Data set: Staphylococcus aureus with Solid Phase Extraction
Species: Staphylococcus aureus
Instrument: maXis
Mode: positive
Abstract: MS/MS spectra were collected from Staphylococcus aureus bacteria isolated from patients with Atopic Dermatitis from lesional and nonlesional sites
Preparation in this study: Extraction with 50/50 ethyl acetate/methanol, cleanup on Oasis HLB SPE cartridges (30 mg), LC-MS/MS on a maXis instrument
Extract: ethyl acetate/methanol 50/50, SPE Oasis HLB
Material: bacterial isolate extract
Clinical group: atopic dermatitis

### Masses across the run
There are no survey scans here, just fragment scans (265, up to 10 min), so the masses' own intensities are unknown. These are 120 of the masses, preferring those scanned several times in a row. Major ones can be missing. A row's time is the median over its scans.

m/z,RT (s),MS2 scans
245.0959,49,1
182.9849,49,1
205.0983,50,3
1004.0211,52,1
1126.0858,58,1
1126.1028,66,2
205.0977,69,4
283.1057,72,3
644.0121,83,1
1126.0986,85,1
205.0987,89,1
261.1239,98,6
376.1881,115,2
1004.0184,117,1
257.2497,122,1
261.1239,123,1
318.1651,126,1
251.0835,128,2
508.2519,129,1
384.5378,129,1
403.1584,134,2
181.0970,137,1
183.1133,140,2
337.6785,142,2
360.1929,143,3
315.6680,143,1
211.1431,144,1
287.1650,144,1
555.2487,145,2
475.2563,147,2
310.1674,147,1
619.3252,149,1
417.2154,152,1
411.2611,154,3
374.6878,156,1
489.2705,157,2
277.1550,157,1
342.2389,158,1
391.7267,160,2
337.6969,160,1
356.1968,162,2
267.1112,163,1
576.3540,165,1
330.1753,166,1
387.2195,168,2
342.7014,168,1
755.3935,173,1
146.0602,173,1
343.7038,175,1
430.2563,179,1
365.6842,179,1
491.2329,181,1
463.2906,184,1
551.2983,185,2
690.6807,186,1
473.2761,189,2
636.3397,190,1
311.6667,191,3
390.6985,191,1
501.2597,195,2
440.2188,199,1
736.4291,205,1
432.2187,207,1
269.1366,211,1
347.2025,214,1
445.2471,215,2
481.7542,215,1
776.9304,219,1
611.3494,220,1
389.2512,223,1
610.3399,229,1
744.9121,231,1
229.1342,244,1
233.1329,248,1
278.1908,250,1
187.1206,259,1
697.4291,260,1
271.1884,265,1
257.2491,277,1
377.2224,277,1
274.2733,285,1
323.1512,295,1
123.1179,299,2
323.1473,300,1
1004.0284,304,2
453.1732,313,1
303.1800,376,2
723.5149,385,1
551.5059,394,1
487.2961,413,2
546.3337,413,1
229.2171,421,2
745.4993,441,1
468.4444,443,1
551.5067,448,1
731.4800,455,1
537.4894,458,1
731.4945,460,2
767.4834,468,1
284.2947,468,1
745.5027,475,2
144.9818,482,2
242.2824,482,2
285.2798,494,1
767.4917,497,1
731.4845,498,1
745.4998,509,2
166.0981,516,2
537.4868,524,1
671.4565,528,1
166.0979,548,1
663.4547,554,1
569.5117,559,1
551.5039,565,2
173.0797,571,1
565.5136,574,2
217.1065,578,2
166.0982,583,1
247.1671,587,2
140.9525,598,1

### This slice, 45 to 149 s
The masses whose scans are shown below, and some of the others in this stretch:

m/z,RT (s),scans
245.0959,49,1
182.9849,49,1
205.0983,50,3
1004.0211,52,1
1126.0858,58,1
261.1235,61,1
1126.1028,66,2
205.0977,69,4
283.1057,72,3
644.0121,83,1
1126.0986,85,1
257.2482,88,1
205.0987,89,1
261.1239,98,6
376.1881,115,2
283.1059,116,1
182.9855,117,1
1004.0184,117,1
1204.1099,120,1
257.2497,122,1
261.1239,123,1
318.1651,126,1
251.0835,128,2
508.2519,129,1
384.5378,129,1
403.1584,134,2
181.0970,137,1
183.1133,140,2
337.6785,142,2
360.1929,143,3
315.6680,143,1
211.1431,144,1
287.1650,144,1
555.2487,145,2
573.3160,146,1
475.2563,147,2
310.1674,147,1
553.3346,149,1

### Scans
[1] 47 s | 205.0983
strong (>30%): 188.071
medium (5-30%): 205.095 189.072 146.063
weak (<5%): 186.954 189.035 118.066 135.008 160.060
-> [M+H]+ of C11H12N2O2; best candidate, uncertain: Tryptophan, NC(Cc1c[nH]c2ccccc12)C(=O)O. Estimated probability 0.69. Class: Indoles and derivatives. A better scan would help confirm this.
Assigned peaks: 205.095 = C11H13N2O2+ precursor | 188.071 = C11H10NO2+ loss of NH3
Possible structures for C11H12N2O2 [M+H]+ (probability): 69% Tryptophan, NC(Cc1c[nH]c2ccccc12)C(=O)O | 4% 2-(1H-indol-3-ylmethylamino)acetic acid, O=C(O)CNCc1c[nH]c2ccccc12 | 27% not listed

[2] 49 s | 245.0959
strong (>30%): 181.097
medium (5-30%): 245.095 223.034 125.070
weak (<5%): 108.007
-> [M+H]+ of C10H16N2O3S; a weak lead is Cyclo(L-Pro-OMet), C[S+]([O-])CCC1NC(=O)C2CCCN2C1=O or something close to it. Estimated probability 0.53. Class: Carboxylic acids and derivatives. A better scan would help confirm this.
Assigned peaks: 245.095 = C10H17N2O3S+ precursor | 181.097 = C9H13N2O2+ loss of CH4OS | 125.070 = C6H9N2O+

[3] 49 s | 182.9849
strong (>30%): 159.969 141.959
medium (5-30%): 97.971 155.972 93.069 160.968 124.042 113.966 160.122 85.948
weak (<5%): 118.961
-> Reads as inorganic or metal-containing ion. Estimated probability 0.80.

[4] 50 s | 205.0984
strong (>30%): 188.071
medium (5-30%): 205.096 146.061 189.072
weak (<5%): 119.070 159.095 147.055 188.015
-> [M+H]+ of C11H12N2O2; a weak lead is Tryptophan, NC(Cc1c[nH]c2ccccc12)C(=O)O or something close to it. A better scan would help confirm this. Estimated probability 0.58.
Assigned peaks: 205.096 = C11H13N2O2+ precursor | 188.071 = C11H10NO2+ loss of NH3
Possible structures for C11H12N2O2 [M+H]+ (probability): 37% Tryptophan, NC(Cc1c[nH]c2ccccc12)C(=O)O | 8% 2-(1H-indol-3-ylmethylamino)acetic acid, O=C(O)CNCc1c[nH]c2ccccc12 | 55% not listed

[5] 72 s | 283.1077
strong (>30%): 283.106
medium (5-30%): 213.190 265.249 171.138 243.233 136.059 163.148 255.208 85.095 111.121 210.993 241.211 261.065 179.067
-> Best ion formula, uncertain: C14H16N2NaO3+. Another ion of the same compound would help confirm this. Some main peaks are unassigned, so the spectrum may be mixed.

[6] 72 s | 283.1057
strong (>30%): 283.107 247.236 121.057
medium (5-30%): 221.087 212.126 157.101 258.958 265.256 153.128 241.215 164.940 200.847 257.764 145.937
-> Best ion formula, uncertain: C14H16N2NaO3+. Another ion of the same compound would help confirm this.

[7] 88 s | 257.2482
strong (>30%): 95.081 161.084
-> Composition C16H33O2+; not identified further. A better scan would help confirm this.

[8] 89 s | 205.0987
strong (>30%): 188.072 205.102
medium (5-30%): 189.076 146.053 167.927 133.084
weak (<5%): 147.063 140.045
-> Losses from the precursor: NH3 to 188.072. Candidate ion formulas, none certain: C11H13N2O2+ 0.76; C8H17N2O2S+ 0.10. The first would be C11H12N2O2 as [M+H]+. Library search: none.

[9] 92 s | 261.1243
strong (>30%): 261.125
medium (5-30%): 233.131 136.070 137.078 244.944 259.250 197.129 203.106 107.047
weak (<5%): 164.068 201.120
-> Composition C14H17N2O3+; not identified further. A better scan would help confirm this.

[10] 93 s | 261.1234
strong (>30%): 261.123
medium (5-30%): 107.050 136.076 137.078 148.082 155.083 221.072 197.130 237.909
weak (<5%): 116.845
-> [M+H]+ of C14H16N2O3; a weak lead is cyclo(tyrosyl-prolyl), O=C1NC(Cc2ccc(O)cc2)C(=O)N2CCCC12 or something close to it.

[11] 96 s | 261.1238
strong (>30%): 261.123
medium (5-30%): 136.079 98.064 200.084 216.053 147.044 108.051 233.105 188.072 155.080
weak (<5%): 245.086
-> Composition C14H17N2O3+; not identified further. A better scan would help confirm this.

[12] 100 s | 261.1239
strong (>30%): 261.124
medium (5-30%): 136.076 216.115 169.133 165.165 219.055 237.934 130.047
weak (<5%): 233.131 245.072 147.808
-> Composition C14H17N2O3+; not identified further. A better scan would help confirm this.

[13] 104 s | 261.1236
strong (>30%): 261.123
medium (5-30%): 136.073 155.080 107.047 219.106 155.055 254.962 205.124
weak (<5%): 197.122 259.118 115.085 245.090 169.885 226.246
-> Best ion formula, uncertain: C14H17N2O3+.

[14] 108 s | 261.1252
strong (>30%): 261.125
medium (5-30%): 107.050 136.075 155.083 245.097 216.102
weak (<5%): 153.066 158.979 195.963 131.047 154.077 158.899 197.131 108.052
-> [M+H]+ of C14H16N2O3; a weak lead is cyclo(tyrosyl-prolyl), O=C1NC(Cc2ccc(O)cc2)C(=O)N2CCCC12 or something close to it. Estimated probability 0.55.
Assigned peaks: 261.125 = C14H17N2O3+ precursor | 216.102 = C13H14NO2+ loss of CH3NO | 153.066 = C7H9N2O2+ | 136.075 = C8H10NO+ | 131.047 = C9H7O+ | 107.050 = C7H7O+
Possible structures for C14H16N2O3 [M+H]+ (probability): 33% cyclo(tyrosyl-prolyl), O=C1NC(Cc2ccc(O)cc2)C(=O)N2CCCC12 | 67% not listed

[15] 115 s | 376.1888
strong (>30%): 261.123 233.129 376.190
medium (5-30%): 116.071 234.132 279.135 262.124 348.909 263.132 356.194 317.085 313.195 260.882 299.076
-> [M+H]+ of C19H25N3O5; a weak lead is Pro-Tyr-Pro, O=C(NC(Cc1ccc(O)cc1)C(=O)N1CCCC1C(=O)O)C1CCCN1 or something close to it. A better scan would help confirm this. Estimated probability 0.68.
Assigned peaks: 376.190 = C19H26N3O5+ precursor | 261.123 = C14H17N2O3+ | 116.071 = C5H10NO2+

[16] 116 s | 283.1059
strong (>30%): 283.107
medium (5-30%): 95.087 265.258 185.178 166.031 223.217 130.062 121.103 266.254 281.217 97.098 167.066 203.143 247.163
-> Composition C14H16N2NaO3+; not identified further. Another ion of the same compound would help confirm this.

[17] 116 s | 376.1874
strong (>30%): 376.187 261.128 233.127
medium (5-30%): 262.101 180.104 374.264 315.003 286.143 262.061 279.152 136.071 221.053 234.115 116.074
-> [M+H]+ of C19H25N3O5; a weak lead is Pro-Tyr-Pro, O=C(NC(Cc1ccc(O)cc1)C(=O)N1CCCC1C(=O)O)C1CCCN1 or something close to it. A better scan would help confirm this. Estimated probability 0.69.
Assigned peaks: 376.187 = C19H26N3O5+ precursor | 286.143 = C17H20NO3+ loss of C2H6N2O2 | 233.127 = C13H17N2O2+ | 221.053 = C10H9N2O4+ | 136.071 = C3H10N3O3+

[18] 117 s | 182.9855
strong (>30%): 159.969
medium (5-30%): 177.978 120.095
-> Reads as inorganic or metal-containing ion. A better scan would help confirm this. Estimated probability 0.78.

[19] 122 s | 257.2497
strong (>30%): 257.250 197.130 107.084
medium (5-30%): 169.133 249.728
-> Best ion formula, uncertain: C16H33O2+. A better scan would help confirm this.

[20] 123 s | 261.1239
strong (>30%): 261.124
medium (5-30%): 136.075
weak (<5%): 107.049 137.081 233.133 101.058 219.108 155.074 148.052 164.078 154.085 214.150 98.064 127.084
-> Ion C14H17N2O3+, likely [M+H]+ of C14H16N2O3; structure open. Estimated probability 0.70.
Assigned peaks: 261.124 = C14H17N2O3+ precursor | 154.085 = C8H12NO2+ | 136.075 = C8H10NO+ | 107.049 = C7H7O+ | 101.058 = C5H9O2+

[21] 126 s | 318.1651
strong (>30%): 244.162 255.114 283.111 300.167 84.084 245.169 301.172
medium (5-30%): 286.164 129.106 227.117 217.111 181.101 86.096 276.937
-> Fragments with one fitting formula: 86.096 C5H12N+. Possible markers: 86.096 (leucine or isoleucine immonium). Formula: undetermined. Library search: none.

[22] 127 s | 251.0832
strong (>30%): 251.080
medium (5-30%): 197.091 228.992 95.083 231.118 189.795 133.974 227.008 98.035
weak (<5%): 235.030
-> Composition C10H16N2NaO2S+; not identified further. Another ion of the same compound would help confirm this.

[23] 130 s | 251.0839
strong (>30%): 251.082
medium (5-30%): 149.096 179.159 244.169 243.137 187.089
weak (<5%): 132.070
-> Best ion formula, uncertain: C10H16N2NaO2S+. Another ion of the same compound would help confirm this.

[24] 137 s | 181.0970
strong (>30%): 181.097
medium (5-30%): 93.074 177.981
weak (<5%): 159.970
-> Best ion formula, uncertain: C9H13N2O2+. Possibly formed in the source.

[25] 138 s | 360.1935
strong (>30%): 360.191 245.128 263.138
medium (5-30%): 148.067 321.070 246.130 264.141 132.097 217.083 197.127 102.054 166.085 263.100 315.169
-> Ion C19H26N3O4+, likely [M+H]+ of C19H25N3O4; structure open. A better scan would help confirm this. Estimated probability 0.71.
Assigned peaks: 360.191 = C19H26N3O4+ precursor | 315.169 = C18H23N2O3+ loss of CH3NO | 263.138 = C14H19N2O3+ loss of C5H7NO | 263.100 = C13H15N2O4+ loss of C6H11N | 245.128 = C14H17N2O2+ | 197.127 = C10H17N2O2+ | 166.085 = C9H12NO2+ | 102.054 = C4H8NO2+
Possible structures for C19H25N3O4 [M+H]+ (probability): 28% Pro-Phe-Pro, O=C(NC(Cc1ccccc1)C(=O)N1CCCC1C(=O)O)C1CCCN1 | 3% Phe-Pro-Pro, NC(Cc1ccccc1)C(=O)N1CCCC1C(=O)N1CCCC1C(=O)O | 3% Pro-Pro-Phe, O=C(O)C(Cc1ccccc1)NC(=O)C1CCCN1C(=O)C1CCCN1 | 66% not listed

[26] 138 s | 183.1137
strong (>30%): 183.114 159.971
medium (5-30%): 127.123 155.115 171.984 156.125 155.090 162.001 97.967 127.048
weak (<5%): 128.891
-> Composition C9H15N2O2+; not identified further. A better scan would help confirm this.

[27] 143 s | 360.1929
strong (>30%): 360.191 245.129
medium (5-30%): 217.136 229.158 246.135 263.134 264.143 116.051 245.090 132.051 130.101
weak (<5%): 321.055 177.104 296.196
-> [M+H]+ of C19H25N3O4; a weak lead is Pro-Phe-Pro, O=C(NC(Cc1ccccc1)C(=O)N1CCCC1C(=O)O)C1CCCN1 or something close to it. Estimated probability 0.67. Class: Polypeptides.
Assigned peaks: 360.191 = C19H26N3O4+ precursor | 245.129 = C14H17N2O2+ | 245.090 = C13H13N2O3+ | 229.158 = C16H21O+

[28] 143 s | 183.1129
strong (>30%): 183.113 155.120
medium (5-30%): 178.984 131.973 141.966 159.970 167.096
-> Composition C9H15N2O2+; not identified further. A better scan would help confirm this.

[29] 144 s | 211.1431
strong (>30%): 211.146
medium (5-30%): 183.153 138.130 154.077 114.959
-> Best ion formula, uncertain: C11H19N2O2+.

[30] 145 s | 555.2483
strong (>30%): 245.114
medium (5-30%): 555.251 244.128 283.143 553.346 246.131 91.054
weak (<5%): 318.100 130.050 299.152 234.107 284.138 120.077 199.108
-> Ion C28H35N4O8+, likely [M+H]+ of C28H34N4O8; structure open. Estimated probability 0.90.
Assigned peaks: 283.143 = C17H19N2O2+ | 246.131 = C11H20NO5+ | 244.128 = C10H18N3O4+ | 234.107 = C8H16N3O5+ | 130.050 = C5H8NO3+ | 91.054 = C7H7+
Possible structures for C28H34N4O8 [M+H]+ (probability): 20% NC(Cc1ccccc1)C(=O)NC(Cc1ccc(O)cc1)C(=O)N1CCCC1C(=O)NC(CCC(=O)O)C(=O)O (in silico) | 3% NC(Cc1ccc(O)cc1)C(=O)NC(Cc1ccccc1)C(=O)N1CCCC1C(=O)NC(CCC(=O)O)C(=O)O (in silico) | 77% not listed

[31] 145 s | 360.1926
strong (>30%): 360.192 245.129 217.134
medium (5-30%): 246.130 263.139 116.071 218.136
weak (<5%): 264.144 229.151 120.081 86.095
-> [M+H]+ of C19H25N3O4; a weak lead is Pro-Phe-Pro, O=C(NC(Cc1ccccc1)C(=O)N1CCCC1C(=O)O)C1CCCN1 or something close to it. Estimated probability 0.52.
Assigned peaks: 360.192 = C19H26N3O4+ precursor | 263.139 = C14H19N2O3+ loss of C5H7NO | 245.129 = C14H17N2O2+ | 217.134 = C13H17N2O+ | 116.071 = C5H10NO2+

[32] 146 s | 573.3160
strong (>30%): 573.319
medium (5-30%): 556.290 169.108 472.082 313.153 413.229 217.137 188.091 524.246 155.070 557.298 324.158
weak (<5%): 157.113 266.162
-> Losses from the precursor: NH3 to 556.290. Formula: undetermined. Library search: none.

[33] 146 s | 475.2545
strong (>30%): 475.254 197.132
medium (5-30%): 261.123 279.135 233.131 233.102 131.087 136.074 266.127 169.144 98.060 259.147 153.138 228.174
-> Ion C24H35N4O6+, likely [M+H]+ of C24H34N4O6; structure open. Estimated probability 0.88. Class: Polypeptides. A better scan would help confirm this.
Assigned peaks: 475.254 = C24H35N4O6+ precursor | 266.127 = C16H16N3O+ | 261.123 = C14H17N2O3+ | 259.147 = C20H19+ | 233.131 = C18H17+ | 228.174 = C16H22N+ | 197.132 = C15H17+ | 169.144 = C8H17N4+ | 153.138 = C9H17N2+ | 136.074 = C8H10NO+ | 131.087 = C10H11+ | 98.060 = C5H8NO+
Possible structures for C24H34N4O6 [M+H]+ (probability): 15% CC(C)C(N)C(=O)N1CCCC1C(=O)NC(Cc1ccc(O)cc1)C(=O)N1CCCC1C(=O)O (in silico) | 85% not listed

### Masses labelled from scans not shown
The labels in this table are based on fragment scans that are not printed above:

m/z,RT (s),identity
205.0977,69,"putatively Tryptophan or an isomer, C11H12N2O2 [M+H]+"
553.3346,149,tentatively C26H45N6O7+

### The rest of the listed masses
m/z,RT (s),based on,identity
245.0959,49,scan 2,"tentatively Cyclo(L-Pro-OMet) or an isomer, C10H16N2O3S [M+H]+"
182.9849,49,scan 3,probably an inorganic or metal-containing ion
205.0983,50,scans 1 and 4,"tentatively Tryptophan, C11H12N2O2 [M+H]+"
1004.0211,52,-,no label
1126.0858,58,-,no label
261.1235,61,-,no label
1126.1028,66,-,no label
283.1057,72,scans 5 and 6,tentatively C14H16N2NaO3+ (the spectrum may be mixed)
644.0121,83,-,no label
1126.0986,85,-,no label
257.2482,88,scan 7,probably C16H33O2+
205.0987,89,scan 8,no label
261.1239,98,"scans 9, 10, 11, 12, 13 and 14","tentatively cyclo(tyrosyl-prolyl) or an isomer, C14H16N2O3 [M+H]+"
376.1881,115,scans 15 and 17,"tentatively Pro-Tyr-Pro or an isomer, C19H25N3O5 [M+H]+"
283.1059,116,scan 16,probably C14H16N2NaO3+
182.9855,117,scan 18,probably an inorganic or metal-containing ion
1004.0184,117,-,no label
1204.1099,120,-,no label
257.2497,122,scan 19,tentatively C16H33O2+
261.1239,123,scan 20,probably C14H16N2O3 [M+H]+
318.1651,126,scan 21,no label
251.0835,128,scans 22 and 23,probably C10H16N2NaO2S+
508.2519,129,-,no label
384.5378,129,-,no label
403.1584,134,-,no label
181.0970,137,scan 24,tentatively C9H13N2O2+
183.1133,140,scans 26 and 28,probably C9H15N2O2+
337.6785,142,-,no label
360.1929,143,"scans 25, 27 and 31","tentatively Pro-Phe-Pro or an isomer, C19H25N3O4 [M+H]+"
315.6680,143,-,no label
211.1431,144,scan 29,tentatively C11H19N2O2+
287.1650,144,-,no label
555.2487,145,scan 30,probably C28H34N4O8 [M+H]+
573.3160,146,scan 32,no label
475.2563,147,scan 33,probably C24H34N4O6 [M+H]+
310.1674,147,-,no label